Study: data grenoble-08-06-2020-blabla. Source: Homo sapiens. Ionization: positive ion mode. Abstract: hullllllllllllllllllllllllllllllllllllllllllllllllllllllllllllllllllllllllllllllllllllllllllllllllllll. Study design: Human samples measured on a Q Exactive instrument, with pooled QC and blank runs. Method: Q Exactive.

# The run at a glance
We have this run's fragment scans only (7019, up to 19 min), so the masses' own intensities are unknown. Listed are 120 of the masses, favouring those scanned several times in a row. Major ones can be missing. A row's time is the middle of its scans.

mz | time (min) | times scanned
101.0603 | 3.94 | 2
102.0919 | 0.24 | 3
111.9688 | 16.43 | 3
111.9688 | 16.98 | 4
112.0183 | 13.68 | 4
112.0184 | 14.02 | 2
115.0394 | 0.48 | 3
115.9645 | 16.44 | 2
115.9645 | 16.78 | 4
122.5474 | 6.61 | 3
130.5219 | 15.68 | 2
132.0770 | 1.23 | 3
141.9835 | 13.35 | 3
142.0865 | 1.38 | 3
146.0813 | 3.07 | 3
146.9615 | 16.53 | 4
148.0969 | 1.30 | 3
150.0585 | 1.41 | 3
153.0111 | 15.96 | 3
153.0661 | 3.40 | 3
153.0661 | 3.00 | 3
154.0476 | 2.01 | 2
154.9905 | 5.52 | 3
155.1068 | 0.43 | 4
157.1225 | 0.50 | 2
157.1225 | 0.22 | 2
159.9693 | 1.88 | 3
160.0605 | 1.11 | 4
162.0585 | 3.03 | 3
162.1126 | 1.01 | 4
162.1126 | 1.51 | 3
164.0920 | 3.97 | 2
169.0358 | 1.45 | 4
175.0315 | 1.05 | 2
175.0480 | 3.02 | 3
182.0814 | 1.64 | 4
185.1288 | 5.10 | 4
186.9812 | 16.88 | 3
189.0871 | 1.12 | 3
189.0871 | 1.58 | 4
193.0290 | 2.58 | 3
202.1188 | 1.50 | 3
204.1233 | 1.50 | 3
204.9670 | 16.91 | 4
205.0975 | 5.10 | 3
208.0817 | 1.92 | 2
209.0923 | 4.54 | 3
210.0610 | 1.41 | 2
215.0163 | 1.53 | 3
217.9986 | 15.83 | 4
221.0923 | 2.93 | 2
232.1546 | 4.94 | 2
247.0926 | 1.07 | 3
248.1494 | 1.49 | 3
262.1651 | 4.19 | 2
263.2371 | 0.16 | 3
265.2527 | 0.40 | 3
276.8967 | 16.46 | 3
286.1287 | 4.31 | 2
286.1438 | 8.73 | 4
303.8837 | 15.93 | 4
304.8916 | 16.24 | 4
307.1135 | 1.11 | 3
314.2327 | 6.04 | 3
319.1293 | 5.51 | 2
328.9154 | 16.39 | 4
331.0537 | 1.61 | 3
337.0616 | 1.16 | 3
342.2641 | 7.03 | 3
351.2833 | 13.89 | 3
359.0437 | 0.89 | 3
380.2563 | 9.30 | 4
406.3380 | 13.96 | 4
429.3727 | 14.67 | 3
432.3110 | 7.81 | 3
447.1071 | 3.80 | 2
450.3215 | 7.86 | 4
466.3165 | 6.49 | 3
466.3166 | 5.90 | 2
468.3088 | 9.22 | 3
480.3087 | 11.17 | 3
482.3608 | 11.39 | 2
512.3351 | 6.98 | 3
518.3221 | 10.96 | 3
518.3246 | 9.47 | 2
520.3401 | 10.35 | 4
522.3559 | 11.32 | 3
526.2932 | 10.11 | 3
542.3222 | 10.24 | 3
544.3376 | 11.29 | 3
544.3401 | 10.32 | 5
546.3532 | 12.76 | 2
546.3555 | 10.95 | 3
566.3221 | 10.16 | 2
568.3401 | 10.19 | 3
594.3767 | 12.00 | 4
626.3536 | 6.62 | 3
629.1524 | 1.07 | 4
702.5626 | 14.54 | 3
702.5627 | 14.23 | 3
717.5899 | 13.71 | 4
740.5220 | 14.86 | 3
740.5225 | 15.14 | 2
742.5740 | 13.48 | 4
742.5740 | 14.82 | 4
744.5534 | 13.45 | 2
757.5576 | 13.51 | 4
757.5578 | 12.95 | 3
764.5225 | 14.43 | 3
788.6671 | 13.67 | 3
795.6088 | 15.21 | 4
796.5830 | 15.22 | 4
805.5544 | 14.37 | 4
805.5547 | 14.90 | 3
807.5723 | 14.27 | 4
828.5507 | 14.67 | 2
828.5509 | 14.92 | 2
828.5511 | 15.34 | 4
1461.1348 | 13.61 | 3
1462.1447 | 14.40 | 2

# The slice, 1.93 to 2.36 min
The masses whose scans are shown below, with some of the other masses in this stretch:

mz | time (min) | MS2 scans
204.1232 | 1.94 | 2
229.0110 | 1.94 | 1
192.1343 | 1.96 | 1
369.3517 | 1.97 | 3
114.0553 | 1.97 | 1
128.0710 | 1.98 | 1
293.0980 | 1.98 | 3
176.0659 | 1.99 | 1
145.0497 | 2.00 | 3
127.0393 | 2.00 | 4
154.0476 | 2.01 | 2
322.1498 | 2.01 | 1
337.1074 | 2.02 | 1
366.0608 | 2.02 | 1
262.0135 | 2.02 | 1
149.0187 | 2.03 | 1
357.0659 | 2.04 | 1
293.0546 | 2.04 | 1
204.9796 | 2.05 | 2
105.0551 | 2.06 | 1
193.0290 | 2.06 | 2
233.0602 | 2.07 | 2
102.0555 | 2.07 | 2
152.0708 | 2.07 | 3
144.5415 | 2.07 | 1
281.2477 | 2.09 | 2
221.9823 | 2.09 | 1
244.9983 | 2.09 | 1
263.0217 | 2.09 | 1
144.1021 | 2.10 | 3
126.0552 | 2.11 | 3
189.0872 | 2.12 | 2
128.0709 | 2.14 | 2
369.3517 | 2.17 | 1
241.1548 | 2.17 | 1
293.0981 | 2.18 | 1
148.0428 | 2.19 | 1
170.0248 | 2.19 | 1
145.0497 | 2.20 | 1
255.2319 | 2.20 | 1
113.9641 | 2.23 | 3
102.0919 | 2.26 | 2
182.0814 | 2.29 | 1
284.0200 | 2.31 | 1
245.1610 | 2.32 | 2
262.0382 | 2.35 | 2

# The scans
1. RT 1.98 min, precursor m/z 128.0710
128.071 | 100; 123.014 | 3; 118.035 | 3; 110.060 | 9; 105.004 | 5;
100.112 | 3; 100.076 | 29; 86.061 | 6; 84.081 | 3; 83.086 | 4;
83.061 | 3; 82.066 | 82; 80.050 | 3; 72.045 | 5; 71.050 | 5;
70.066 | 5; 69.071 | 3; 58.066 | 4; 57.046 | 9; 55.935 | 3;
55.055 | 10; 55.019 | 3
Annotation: The ion is C6H10NO2+. Likely class: Carboxylic acids and derivatives.
Peaks:
  55.055 = C4H7+ (C2H3NO2 lost)
  58.066 = C3H8N+ (C3H2O2 lost)
  70.066 = C4H8N+ (C2H2O2 lost)
  71.050 = C4H7O+ (C2H3NO lost)
  72.045 = C3H6NO+ (C3H4O lost)
  82.066 = C5H8N+ (CH2O2 lost)
  86.061 = C4H8NO+ (C2H2O lost)
  100.076 = C5H10NO+ (CO lost)
  110.060 = C6H8NO+ (H2O lost)
  128.071 = precursor

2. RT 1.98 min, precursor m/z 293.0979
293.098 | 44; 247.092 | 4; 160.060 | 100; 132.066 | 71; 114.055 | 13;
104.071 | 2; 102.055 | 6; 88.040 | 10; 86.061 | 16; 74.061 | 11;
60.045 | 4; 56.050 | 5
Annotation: C10H16N2O8, seen as [M+H]+. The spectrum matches EDTA, O=C(O)CN(CCN(CC(=O)O)CC(=O)O)CC(=O)O (MSI level 2).
Peaks:
  56.050 = C3H6N+
  60.045 = C2H6NO+
  74.061 = C3H8NO+
  86.061 = C4H8NO+
  88.040 = C3H6NO2+
  102.055 = C4H8NO2+
  104.071 = C4H10NO2+
  114.055 = C5H8NO2+
  132.066 = C5H10NO3+
  160.060 = C6H10NO4+
  293.098 = precursor

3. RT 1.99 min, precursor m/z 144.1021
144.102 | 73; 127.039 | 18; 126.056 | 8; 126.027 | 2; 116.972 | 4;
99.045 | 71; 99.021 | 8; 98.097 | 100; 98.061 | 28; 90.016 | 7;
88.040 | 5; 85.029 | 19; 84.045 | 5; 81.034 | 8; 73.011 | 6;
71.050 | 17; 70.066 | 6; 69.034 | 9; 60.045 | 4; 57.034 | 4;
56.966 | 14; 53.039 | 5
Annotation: The ion is C7H14NO2+.
Peaks:
  53.039 = C4H5+ (C3H9NO2 lost)
  57.034 = C3H5O+ (C4H9NO lost)
  69.034 = C4H5O+ (C3H9NO lost)
  70.066 = C4H8N+ (C3H6O2 lost)
  71.050 = C4H7O+ (C3H7NO lost)
  81.034 = C5H5O+
  84.045 = C4H6NO+ (C3H8O lost)
  85.029 = C4H5O2+ (C3H9N lost)
  88.040 = C3H6NO2+ (C4H8 lost)
  98.061 = C5H8NO+ (C2H6O lost)
  98.097 = C6H12N+ (CH2O2 lost)
  99.045 = C5H7O2+ (C2H7N lost)
  144.102 = precursor

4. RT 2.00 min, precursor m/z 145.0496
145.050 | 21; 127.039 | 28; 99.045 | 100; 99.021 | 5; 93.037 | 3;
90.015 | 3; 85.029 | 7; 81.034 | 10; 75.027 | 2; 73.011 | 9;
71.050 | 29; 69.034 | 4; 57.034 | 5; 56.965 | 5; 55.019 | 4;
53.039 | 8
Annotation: The ion is C6H9O4+.
Peaks:
  53.039 = C4H5+ (C2H4O4 lost)
  57.034 = C3H5O+ (C3H4O3 lost)
  69.034 = C4H5O+ (C2H4O3 lost)
  71.050 = C4H7O+ (C2H2O3 lost)
  81.034 = C5H5O+ (CH2O2 + H2O lost)
  85.029 = C4H5O2+ (C2H4O2 lost)
  99.045 = C5H7O2+ (CH2O2 lost)
  127.039 = C6H7O3+ (H2O lost)
  145.050 = precursor

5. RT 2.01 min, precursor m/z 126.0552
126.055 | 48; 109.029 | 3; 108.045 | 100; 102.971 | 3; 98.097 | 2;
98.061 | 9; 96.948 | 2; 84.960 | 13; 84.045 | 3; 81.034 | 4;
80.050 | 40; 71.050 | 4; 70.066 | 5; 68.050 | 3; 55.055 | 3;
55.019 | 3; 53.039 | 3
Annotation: The ion is C6H8NO2+.
Peaks:
  70.066 = C4H8N+ (C2O2 lost)
  80.050 = C5H6N+ (CH2O2 lost)
  98.061 = C5H8NO+ (CO lost)
  108.045 = C6H6NO+ (H2O lost)
  126.055 = precursor

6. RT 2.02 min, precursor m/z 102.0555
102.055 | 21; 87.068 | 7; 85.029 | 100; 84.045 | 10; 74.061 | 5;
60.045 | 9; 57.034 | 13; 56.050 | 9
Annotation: The ion is C4H8NO2+.
Peaks:
  56.050 = C3H6N+ (CH2O2 lost)
  57.034 = C3H5O+ (CH3NO lost)
  60.045 = C2H6NO+ (C2H2O lost)
  74.061 = C3H8NO+ (CO lost)
  84.045 = C4H6NO+ (H2O lost)
  85.029 = C4H5O2+ (NH3 lost)
  102.055 = precursor

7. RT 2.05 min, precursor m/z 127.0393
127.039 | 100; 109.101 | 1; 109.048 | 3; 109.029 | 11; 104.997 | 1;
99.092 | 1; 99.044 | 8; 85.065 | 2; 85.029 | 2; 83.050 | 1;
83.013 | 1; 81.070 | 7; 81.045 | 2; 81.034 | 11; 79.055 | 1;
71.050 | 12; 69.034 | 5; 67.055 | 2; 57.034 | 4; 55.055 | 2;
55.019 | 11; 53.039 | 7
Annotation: The ion is C6H7O3+.
Peaks:
  53.039 = C4H5+ (C2H2O3 lost)
  55.019 = C3H3O+ (C3H4O2 lost)
  55.055 = C4H7+ (C2O3 lost)
  57.034 = C3H5O+ (C3H2O2 lost)
  69.034 = C4H5O+ (C2H2O2 lost)
  71.050 = C4H7O+ (C2O2 lost)
  81.034 = C5H5O+ (CH2O2 lost)
  83.013 = C4H3O2+ (C2H4O lost)
  83.050 = C5H7O+ (CO2 lost)
  85.029 = C4H5O2+ (C2H2O lost)
  99.044 = C5H7O2+ (CO lost)
  109.029 = C6H5O2+ (H2O lost)
  127.039 = precursor

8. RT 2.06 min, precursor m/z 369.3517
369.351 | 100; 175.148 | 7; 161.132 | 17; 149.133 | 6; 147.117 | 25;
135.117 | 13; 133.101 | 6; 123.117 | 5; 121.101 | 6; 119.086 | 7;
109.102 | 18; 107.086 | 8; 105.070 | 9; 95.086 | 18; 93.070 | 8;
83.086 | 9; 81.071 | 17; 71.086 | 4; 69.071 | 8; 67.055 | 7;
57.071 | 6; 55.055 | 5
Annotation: The ion is C27H45+.
Peaks:
  55.055 = C4H7+
  57.071 = C4H9+
  67.055 = C5H7+
  69.071 = C5H9+
  71.086 = C5H11+
  81.071 = C6H9+
  83.086 = C6H11+
  93.070 = C7H9+
  95.086 = C7H11+
  105.070 = C8H9+
  107.086 = C8H11+
  109.102 = C8H13+
  119.086 = C9H11+
  121.101 = C9H13+
  123.117 = C9H15+
  133.101 = C10H13+
  135.117 = C10H15+
  147.117 = C11H15+
  149.133 = C11H17+
  161.132 = C12H17+
  175.148 = C13H19+
  369.351 = precursor
Candidates, with the chance of each:
  Cholestan-3-One, CC(C)CCCC(C)C1CCC2C3CCC4CC(=O)CCC4(C)C3CCC12C as [M+H-H2O]+, p=18%
  5-beta-cholestan-3-beta,6-beta-diol, CC(C)CCCC(C)C1CCC2C3CC(O)C4CC(O)CCC4(C)C3CCC12C as [M+H-2H2O]+, p=7%
  5beta-cholestane-3alpha,7alpha-diol, CC(C)CCCC(C)C1CCC2C3C(O)CC4CC(O)CCC4(C)C3CCC12C as [M+H-2H2O]+, p=6%
  5alpha-Hydroxycholesterol, CC(C)CCCC(C)C1CCC2C3CCC4(O)CC(O)CCC4(C)C3CCC12C as [M+H-2H2O]+, p=6%
  CC(C)CCCC(C)C1CCC2C3CCC4CC(O)CC(O)C4(C)C3CCC12C as [M+H-2H2O]+, p=5%
  none of these, p=58%

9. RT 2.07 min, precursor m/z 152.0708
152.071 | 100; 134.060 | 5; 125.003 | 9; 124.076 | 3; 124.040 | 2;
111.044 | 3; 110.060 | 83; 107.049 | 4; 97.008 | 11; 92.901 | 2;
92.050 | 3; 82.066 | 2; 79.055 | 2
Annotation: Formula C8H9NO2, ion [M+H]+. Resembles Acetaminophen (CC(=O)Nc1ccc(O)cc1) but not peak for peak; possibly an isomer. The spectrum does not separate it from 3-Acetamidophenol (CC(=O)Nc1cccc(O)c1).
Peaks:
  82.066 = C5H8N+ (C3H2O2 lost)
  92.050 = C6H6N+ (C2H4O2 lost)
  110.060 = C6H8NO+ (C2H2O lost)
  111.044 = C6H7O2+ (C2H3N lost)
  134.060 = C8H8NO+ (H2O lost)
  152.071 = precursor

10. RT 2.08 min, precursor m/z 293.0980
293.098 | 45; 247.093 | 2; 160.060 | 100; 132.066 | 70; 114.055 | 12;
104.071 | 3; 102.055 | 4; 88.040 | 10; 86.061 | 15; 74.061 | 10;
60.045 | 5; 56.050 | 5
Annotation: Level 2: EDTA | C10H16N2O8 | [M+H]+ | O=C(O)CN(CCN(CC(=O)O)CC(=O)O)CC(=O)O.
Peaks:
  56.050 = C3H6N+
  60.045 = C2H6NO+
  74.061 = C3H8NO+
  86.061 = C4H8NO+
  88.040 = C3H6NO2+
  102.055 = C4H8NO2+
  104.071 = C4H10NO2+
  114.055 = C5H8NO2+
  132.066 = C5H10NO3+
  160.060 = C6H10NO4+
  247.093 = C9H15N2O6+ (CH2O2 lost)
  293.098 = precursor

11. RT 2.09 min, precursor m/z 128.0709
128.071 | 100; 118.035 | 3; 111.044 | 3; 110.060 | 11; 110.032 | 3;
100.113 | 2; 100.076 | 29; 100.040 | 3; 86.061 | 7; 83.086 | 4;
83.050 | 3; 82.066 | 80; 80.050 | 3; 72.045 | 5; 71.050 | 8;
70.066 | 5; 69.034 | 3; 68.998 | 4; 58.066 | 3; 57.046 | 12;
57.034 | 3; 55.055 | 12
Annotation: The ion is C6H10NO2+.
Peaks:
  55.055 = C4H7+ (C2H3NO2 lost)
  68.998 = C3HO2+ (C3H9N lost)
  69.034 = C4H5O+ (C2H5NO lost)
  70.066 = C4H8N+ (C2H2O2 lost)
  71.050 = C4H7O+ (C2H3NO lost)
  72.045 = C3H6NO+ (C3H4O lost)
  80.050 = C5H6N+ (CH4O2 lost)
  82.066 = C5H8N+ (CH2O2 lost)
  86.061 = C4H8NO+ (C2H2O lost)
  100.076 = C5H10NO+ (CO lost)
  110.060 = C6H8NO+ (H2O lost)
  128.071 = precursor

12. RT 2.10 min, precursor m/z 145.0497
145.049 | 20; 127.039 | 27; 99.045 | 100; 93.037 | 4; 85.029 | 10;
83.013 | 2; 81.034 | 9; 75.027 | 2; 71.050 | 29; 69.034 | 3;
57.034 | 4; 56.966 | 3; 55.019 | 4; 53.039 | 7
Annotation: The ion is C6H9O4+.
Peaks:
  53.039 = C4H5+ (C2H4O4 lost)
  55.019 = C3H3O+ (C3H6O3 lost)
  57.034 = C3H5O+ (C3H4O3 lost)
  71.050 = C4H7O+ (C2H2O3 lost)
  81.034 = C5H5O+ (CH2O2 + H2O lost)
  85.029 = C4H5O2+ (C2H4O2 lost)
  99.045 = C5H7O2+ (CH2O2 lost)
  127.039 = C6H7O3+ (H2O lost)
  145.049 = precursor

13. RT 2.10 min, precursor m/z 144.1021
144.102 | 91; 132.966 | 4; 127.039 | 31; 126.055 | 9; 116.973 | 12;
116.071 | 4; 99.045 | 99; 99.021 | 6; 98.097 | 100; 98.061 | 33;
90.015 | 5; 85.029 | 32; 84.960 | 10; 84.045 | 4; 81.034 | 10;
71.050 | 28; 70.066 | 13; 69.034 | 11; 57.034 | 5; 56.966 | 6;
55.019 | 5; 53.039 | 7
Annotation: The ion is C7H14NO2+.
Peaks:
  53.039 = C4H5+ (C3H9NO2 lost)
  55.019 = C3H3O+ (C4H11NO lost)
  57.034 = C3H5O+ (C4H9NO lost)
  69.034 = C4H5O+ (C3H9NO lost)
  70.066 = C4H8N+ (C3H6O2 lost)
  71.050 = C4H7O+ (C3H7NO lost)
  81.034 = C5H5O+
  85.029 = C4H5O2+ (C3H9N lost)
  98.061 = C5H8NO+ (C2H6O lost)
  98.097 = C6H12N+ (CH2O2 lost)
  99.045 = C5H7O2+ (C2H7N lost)
  144.102 = precursor

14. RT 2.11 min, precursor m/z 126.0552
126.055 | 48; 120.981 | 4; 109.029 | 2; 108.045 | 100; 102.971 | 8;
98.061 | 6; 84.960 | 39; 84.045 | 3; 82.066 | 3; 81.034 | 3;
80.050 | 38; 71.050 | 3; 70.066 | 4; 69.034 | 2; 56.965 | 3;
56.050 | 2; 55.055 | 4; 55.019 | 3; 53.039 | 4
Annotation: Likely formula C6H7NO2 ([M+H]+, ion C6H8NO2+). Likely class: Phenols.
Peaks:
  80.050 = C5H6N+ (CH2O2 lost)
  98.061 = C5H8NO+ (CO lost)
  108.045 = C6H6NO+ (H2O lost)
  126.055 = precursor
Candidates for C6H7NO2 [M+H]+, with the chance of each:
  4-aminobenzene-1,3-diol, Nc1ccc(O)cc1O, p=9%
  4-Aminocatechol, Nc1ccc(O)c(O)c1, p=9%
  3-aminobenzene-1,2-diol, Nc1cccc(O)c1O, p=7%
  2-aminobenzene-1,3-diol, Nc1c(O)cccc1O, p=5%
  aminohydroquinone, Nc1cc(O)ccc1O, p=4%
  none of these, p=66%

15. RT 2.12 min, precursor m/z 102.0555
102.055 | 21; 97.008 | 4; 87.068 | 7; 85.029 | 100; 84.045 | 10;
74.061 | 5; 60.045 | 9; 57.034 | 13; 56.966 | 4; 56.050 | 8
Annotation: The ion is C4H8NO2+.
Peaks:
  56.050 = C3H6N+ (CH2O2 lost)
  57.034 = C3H5O+ (CH3NO lost)
  60.045 = C2H6NO+ (C2H2O lost)
  74.061 = C3H8NO+ (CO lost)
  84.045 = C4H6NO+ (H2O lost)
  85.029 = C4H5O2+ (NH3 lost)
  102.055 = precursor

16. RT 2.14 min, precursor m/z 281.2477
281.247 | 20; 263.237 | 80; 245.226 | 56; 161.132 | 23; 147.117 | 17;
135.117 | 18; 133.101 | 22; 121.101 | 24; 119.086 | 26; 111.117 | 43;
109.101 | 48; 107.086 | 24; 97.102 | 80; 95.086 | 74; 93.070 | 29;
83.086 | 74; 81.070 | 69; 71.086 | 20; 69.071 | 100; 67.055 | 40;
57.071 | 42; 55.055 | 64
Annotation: The ion is C18H33O2+. Likely class: Fatty Acyls.
Peaks:
  55.055 = C4H7+
  57.071 = C4H9+
  67.055 = C5H7+
  69.071 = C5H9+
  71.086 = C5H11+
  81.070 = C6H9+
  83.086 = C6H11+
  93.070 = C7H9+
  95.086 = C7H11+
  97.102 = C7H13+
  107.086 = C8H11+
  109.101 = C8H13+
  111.117 = C8H15+
  119.086 = C9H11+
  121.101 = C9H13+
  133.101 = C10H13+
  135.117 = C10H15+
  147.117 = C11H15+
  281.247 = precursor

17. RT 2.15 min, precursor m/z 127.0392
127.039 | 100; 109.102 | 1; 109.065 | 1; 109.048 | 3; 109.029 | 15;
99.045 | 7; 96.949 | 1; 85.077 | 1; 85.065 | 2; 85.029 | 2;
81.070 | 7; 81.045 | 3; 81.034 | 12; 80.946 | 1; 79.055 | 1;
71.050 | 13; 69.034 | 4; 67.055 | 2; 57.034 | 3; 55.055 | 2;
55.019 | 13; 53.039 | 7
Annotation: The ion is C6H7O3+.
Peaks:
  53.039 = C4H5+ (C2H2O3 lost)
  55.019 = C3H3O+ (C3H4O2 lost)
  55.055 = C4H7+ (C2O3 lost)
  57.034 = C3H5O+ (C3H2O2 lost)
  69.034 = C4H5O+ (C2H2O2 lost)
  71.050 = C4H7O+ (C2O2 lost)
  81.034 = C5H5O+ (CH2O2 lost)
  85.029 = C4H5O2+ (C2H2O lost)
  99.045 = C5H7O2+ (CO lost)
  109.029 = C6H5O2+ (H2O lost)
  127.039 = precursor

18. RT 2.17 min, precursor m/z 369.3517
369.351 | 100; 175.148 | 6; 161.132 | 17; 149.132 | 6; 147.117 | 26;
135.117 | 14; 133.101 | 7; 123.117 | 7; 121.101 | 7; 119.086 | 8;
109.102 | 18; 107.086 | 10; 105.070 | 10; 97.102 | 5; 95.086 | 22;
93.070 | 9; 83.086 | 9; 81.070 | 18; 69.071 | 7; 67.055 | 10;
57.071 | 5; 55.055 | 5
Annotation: The ion is C27H45+.
Peaks:
  55.055 = C4H7+
  57.071 = C4H9+
  67.055 = C5H7+
  69.071 = C5H9+
  81.070 = C6H9+
  83.086 = C6H11+
  93.070 = C7H9+
  95.086 = C7H11+
  97.102 = C7H13+
  105.070 = C8H9+
  107.086 = C8H11+
  109.102 = C8H13+
  119.086 = C9H11+
  121.101 = C9H13+
  123.117 = C9H15+
  133.101 = C10H13+
  135.117 = C10H15+
  147.117 = C11H15+
  149.132 = C11H17+
  161.132 = C12H17+
  369.351 = precursor
Candidates, with the chance of each:
  Cholestan-3-One, CC(C)CCCC(C)C1CCC2C3CCC4CC(=O)CCC4(C)C3CCC12C as [M+H-H2O]+, p=18%
  5-beta-cholestan-3-beta,6-beta-diol, CC(C)CCCC(C)C1CCC2C3CC(O)C4CC(O)CCC4(C)C3CCC12C as [M+H-2H2O]+, p=7%
  5beta-cholestane-3alpha,7alpha-diol, CC(C)CCCC(C)C1CCC2C3C(O)CC4CC(O)CCC4(C)C3CCC12C as [M+H-2H2O]+, p=6%
  5alpha-Hydroxycholesterol, CC(C)CCCC(C)C1CCC2C3CCC4(O)CC(O)CCC4(C)C3CCC12C as [M+H-2H2O]+, p=6%
  CC(C)CCCC(C)C1CCC2C3CCC4CC(O)CC(O)C4(C)C3CCC12C as [M+H-2H2O]+, p=5%
  none of these, p=58%

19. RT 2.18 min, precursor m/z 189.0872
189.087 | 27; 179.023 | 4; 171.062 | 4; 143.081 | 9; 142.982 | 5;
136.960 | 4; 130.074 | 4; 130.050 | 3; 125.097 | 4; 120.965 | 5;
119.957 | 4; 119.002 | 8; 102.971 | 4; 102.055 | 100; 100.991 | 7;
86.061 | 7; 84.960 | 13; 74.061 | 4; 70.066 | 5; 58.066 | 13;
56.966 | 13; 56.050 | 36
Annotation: The ion is C7H13N2O4+. Likely class: Carboxylic acids and derivatives. Possibly formed in the source.
Peaks:
  56.050 = C3H6N+
  58.066 = C3H8N+
  70.066 = C4H8N+
  74.061 = C3H8NO+
  86.061 = C4H8NO+
  102.055 = C4H8NO2+ (C3H5NO2 lost)
  143.081 = C6H11N2O2+ (CH2O2 lost)
  189.087 = precursor

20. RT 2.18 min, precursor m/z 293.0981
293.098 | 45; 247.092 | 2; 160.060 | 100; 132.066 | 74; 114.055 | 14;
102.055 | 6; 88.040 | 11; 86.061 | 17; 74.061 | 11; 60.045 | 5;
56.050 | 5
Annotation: Level 2: EDTA | C10H16N2O8 | [M+H]+ | O=C(O)CN(CCN(CC(=O)O)CC(=O)O)CC(=O)O. Belongs to Organic acids and derivatives / Carboxylic acids and derivatives.
Peaks:
  56.050 = C3H6N+
  60.045 = C2H6NO+
  74.061 = C3H8NO+
  86.061 = C4H8NO+
  88.040 = C3H6NO2+
  102.055 = C4H8NO2+
  114.055 = C5H8NO2+
  132.066 = C5H10NO3+
  160.060 = C6H10NO4+
  247.092 = C9H15N2O6+ (CH2O2 lost)
  293.098 = precursor

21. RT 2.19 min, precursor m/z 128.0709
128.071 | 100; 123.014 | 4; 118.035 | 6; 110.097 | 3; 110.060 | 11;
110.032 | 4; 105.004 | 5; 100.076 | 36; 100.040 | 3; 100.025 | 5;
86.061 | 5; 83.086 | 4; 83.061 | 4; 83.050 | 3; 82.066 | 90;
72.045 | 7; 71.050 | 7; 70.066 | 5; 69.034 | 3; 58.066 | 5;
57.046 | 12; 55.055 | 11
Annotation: The ion is C6H10NO2+.
Peaks:
  55.055 = C4H7+ (C2H3NO2 lost)
  58.066 = C3H8N+ (C3H2O2 lost)
  70.066 = C4H8N+ (C2H2O2 lost)
  71.050 = C4H7O+ (C2H3NO lost)
  72.045 = C3H6NO+ (C3H4O lost)
  82.066 = C5H8N+ (CH2O2 lost)
  86.061 = C4H8NO+ (C2H2O lost)
  100.076 = C5H10NO+ (CO lost)
  110.060 = C6H8NO+ (H2O lost)
  128.071 = precursor

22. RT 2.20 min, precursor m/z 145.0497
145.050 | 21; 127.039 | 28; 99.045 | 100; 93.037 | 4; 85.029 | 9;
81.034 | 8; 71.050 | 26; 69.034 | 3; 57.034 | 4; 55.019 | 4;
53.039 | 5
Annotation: The ion is C6H9O4+.
Peaks:
  53.039 = C4H5+ (C2H4O4 lost)
  57.034 = C3H5O+ (C3H4O3 lost)
  71.050 = C4H7O+ (C2H2O3 lost)
  81.034 = C5H5O+ (CH2O2 + H2O lost)
  85.029 = C4H5O2+ (C2H4O2 lost)
  99.045 = C5H7O2+ (CH2O2 lost)
  127.039 = C6H7O3+ (H2O lost)
  145.050 = precursor

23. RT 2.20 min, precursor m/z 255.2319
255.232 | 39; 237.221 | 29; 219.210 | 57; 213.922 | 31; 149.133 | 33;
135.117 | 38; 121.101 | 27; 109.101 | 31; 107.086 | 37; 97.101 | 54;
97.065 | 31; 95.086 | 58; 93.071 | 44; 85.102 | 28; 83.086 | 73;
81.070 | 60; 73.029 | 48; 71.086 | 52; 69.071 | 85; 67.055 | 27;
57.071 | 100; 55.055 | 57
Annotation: The ion is C16H31O2+. Likely class: Fatty Acyls.
Peaks:
  55.055 = C4H7+
  57.071 = C4H9+
  67.055 = C5H7+
  69.071 = C5H9+
  71.086 = C5H11+
  73.029 = C3H5O2+
  81.070 = C6H9+
  83.086 = C6H11+
  85.102 = C6H13+
  93.071 = C7H9+
  95.086 = C7H11+
  97.065 = C6H9O+
  97.101 = C7H13+
  107.086 = C8H11+
  109.101 = C8H13+
  121.101 = C9H13+
  135.117 = C10H15+
  255.232 = precursor

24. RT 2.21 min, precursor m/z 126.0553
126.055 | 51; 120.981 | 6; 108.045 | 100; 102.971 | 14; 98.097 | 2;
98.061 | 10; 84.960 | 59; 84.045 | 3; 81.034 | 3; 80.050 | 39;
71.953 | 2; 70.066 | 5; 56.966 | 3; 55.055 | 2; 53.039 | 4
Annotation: Likely formula C6H7NO2 ([M+H]+, ion C6H8NO2+). Likely class: Phenols.
Peaks:
  53.039 = C4H5+ (C2H3NO2 lost)
  70.066 = C4H8N+ (C2O2 lost)
  80.050 = C5H6N+ (CH2O2 lost)
  98.061 = C5H8NO+ (CO lost)
  108.045 = C6H6NO+ (H2O lost)
  126.055 = precursor
Candidates for C6H7NO2 [M+H]+, with the chance of each:
  4-aminobenzene-1,3-diol, Nc1ccc(O)cc1O, p=9%
  4-Aminocatechol, Nc1ccc(O)c(O)c1, p=9%
  3-aminobenzene-1,2-diol, Nc1cccc(O)c1O, p=7%
  2-aminobenzene-1,3-diol, Nc1c(O)cccc1O, p=5%
  aminohydroquinone, Nc1cc(O)ccc1O, p=4%
  none of these, p=66%

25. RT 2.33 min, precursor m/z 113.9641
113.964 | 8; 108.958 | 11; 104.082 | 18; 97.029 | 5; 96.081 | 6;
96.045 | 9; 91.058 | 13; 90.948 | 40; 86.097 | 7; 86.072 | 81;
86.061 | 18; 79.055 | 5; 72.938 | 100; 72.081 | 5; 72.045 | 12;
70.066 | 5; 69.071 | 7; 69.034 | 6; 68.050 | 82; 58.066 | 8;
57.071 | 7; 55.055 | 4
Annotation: Likely iron adduct ion: FeC2H4NO+.

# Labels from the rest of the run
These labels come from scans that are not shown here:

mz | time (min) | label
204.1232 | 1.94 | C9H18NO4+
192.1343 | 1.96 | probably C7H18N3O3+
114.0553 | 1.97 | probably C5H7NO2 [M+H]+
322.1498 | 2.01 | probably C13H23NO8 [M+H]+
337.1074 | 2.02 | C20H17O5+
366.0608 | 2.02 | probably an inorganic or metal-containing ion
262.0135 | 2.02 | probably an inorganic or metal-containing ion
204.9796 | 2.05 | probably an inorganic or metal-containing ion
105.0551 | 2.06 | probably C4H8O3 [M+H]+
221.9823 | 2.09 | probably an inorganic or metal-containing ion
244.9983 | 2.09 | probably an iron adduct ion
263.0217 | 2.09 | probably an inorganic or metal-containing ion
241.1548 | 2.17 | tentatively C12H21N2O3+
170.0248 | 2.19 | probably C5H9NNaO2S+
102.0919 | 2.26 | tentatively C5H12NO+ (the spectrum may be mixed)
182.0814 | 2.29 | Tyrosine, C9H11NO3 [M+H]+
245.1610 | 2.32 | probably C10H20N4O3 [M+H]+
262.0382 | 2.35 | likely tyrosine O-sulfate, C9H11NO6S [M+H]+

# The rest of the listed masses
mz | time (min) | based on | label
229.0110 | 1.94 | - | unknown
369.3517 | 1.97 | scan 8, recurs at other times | C27H45+ (perhaps background, or a peak's tail)
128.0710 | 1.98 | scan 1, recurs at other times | C6H10NO2+ (perhaps background, or a peak's tail)
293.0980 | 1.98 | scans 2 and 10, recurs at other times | putatively EDTA, C10H16N2O8 [M+H]+, usually a lab contaminant (perhaps background, or a peak's tail)
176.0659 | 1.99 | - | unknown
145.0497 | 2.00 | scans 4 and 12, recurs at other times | C6H9O4+ (perhaps background, or a peak's tail)
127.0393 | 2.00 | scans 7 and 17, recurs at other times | C6H7O3+ (perhaps background, or a peak's tail)
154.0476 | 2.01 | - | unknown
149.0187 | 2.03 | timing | probably [M+2Na-H]+ of the molecule that gives 105.0551 (C4H8O3)
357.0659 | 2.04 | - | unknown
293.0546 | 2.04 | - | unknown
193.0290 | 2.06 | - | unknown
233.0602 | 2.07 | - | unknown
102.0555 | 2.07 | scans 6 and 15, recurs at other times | C4H8NO2+ (perhaps background, or a peak's tail)
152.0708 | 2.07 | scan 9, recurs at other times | tentatively Acetaminophen or an isomer, C8H9NO2 [M+H]+ (perhaps background, or a peak's tail)
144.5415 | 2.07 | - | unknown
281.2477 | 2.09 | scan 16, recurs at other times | C18H33O2+ (perhaps background, or a peak's tail)
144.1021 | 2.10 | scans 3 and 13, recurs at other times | C7H14NO2+ (perhaps background, or a peak's tail)
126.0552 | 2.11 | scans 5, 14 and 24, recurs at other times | probably C6H7NO2 [M+H]+ (perhaps background, or a peak's tail)
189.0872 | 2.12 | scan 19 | C7H13N2O4+
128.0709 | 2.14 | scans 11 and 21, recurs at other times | C6H10NO2+ (perhaps background, or a peak's tail)
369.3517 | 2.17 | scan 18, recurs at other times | C27H45+ (perhaps background, or a peak's tail)
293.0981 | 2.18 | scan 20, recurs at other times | putatively EDTA, C10H16N2O8 [M+H]+, usually a lab contaminant (perhaps background, or a peak's tail)
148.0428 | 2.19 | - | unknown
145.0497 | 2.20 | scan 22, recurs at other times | C6H9O4+ (perhaps background, or a peak's tail)
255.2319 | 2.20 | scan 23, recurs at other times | C16H31O2+ (perhaps background, or a peak's tail)
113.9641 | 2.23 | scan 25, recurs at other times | probably an iron adduct ion (perhaps background, or a peak's tail)
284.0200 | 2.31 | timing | probably [M+Na]+ of the molecule that gives 262.0382 (likely tyrosine O-sulfate)

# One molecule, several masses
- At 2.06 min, 2 masses probably come from one molecule, C4H8O3: 105.0551 [M+H]+ and 149.0187 [M+2Na-H]+.
- At 2.35 min, 2 masses probably come from one molecule, likely tyrosine O-sulfate (C9H11NO6S): 262.0382 [M+H]+ and 284.0200 [M+Na]+.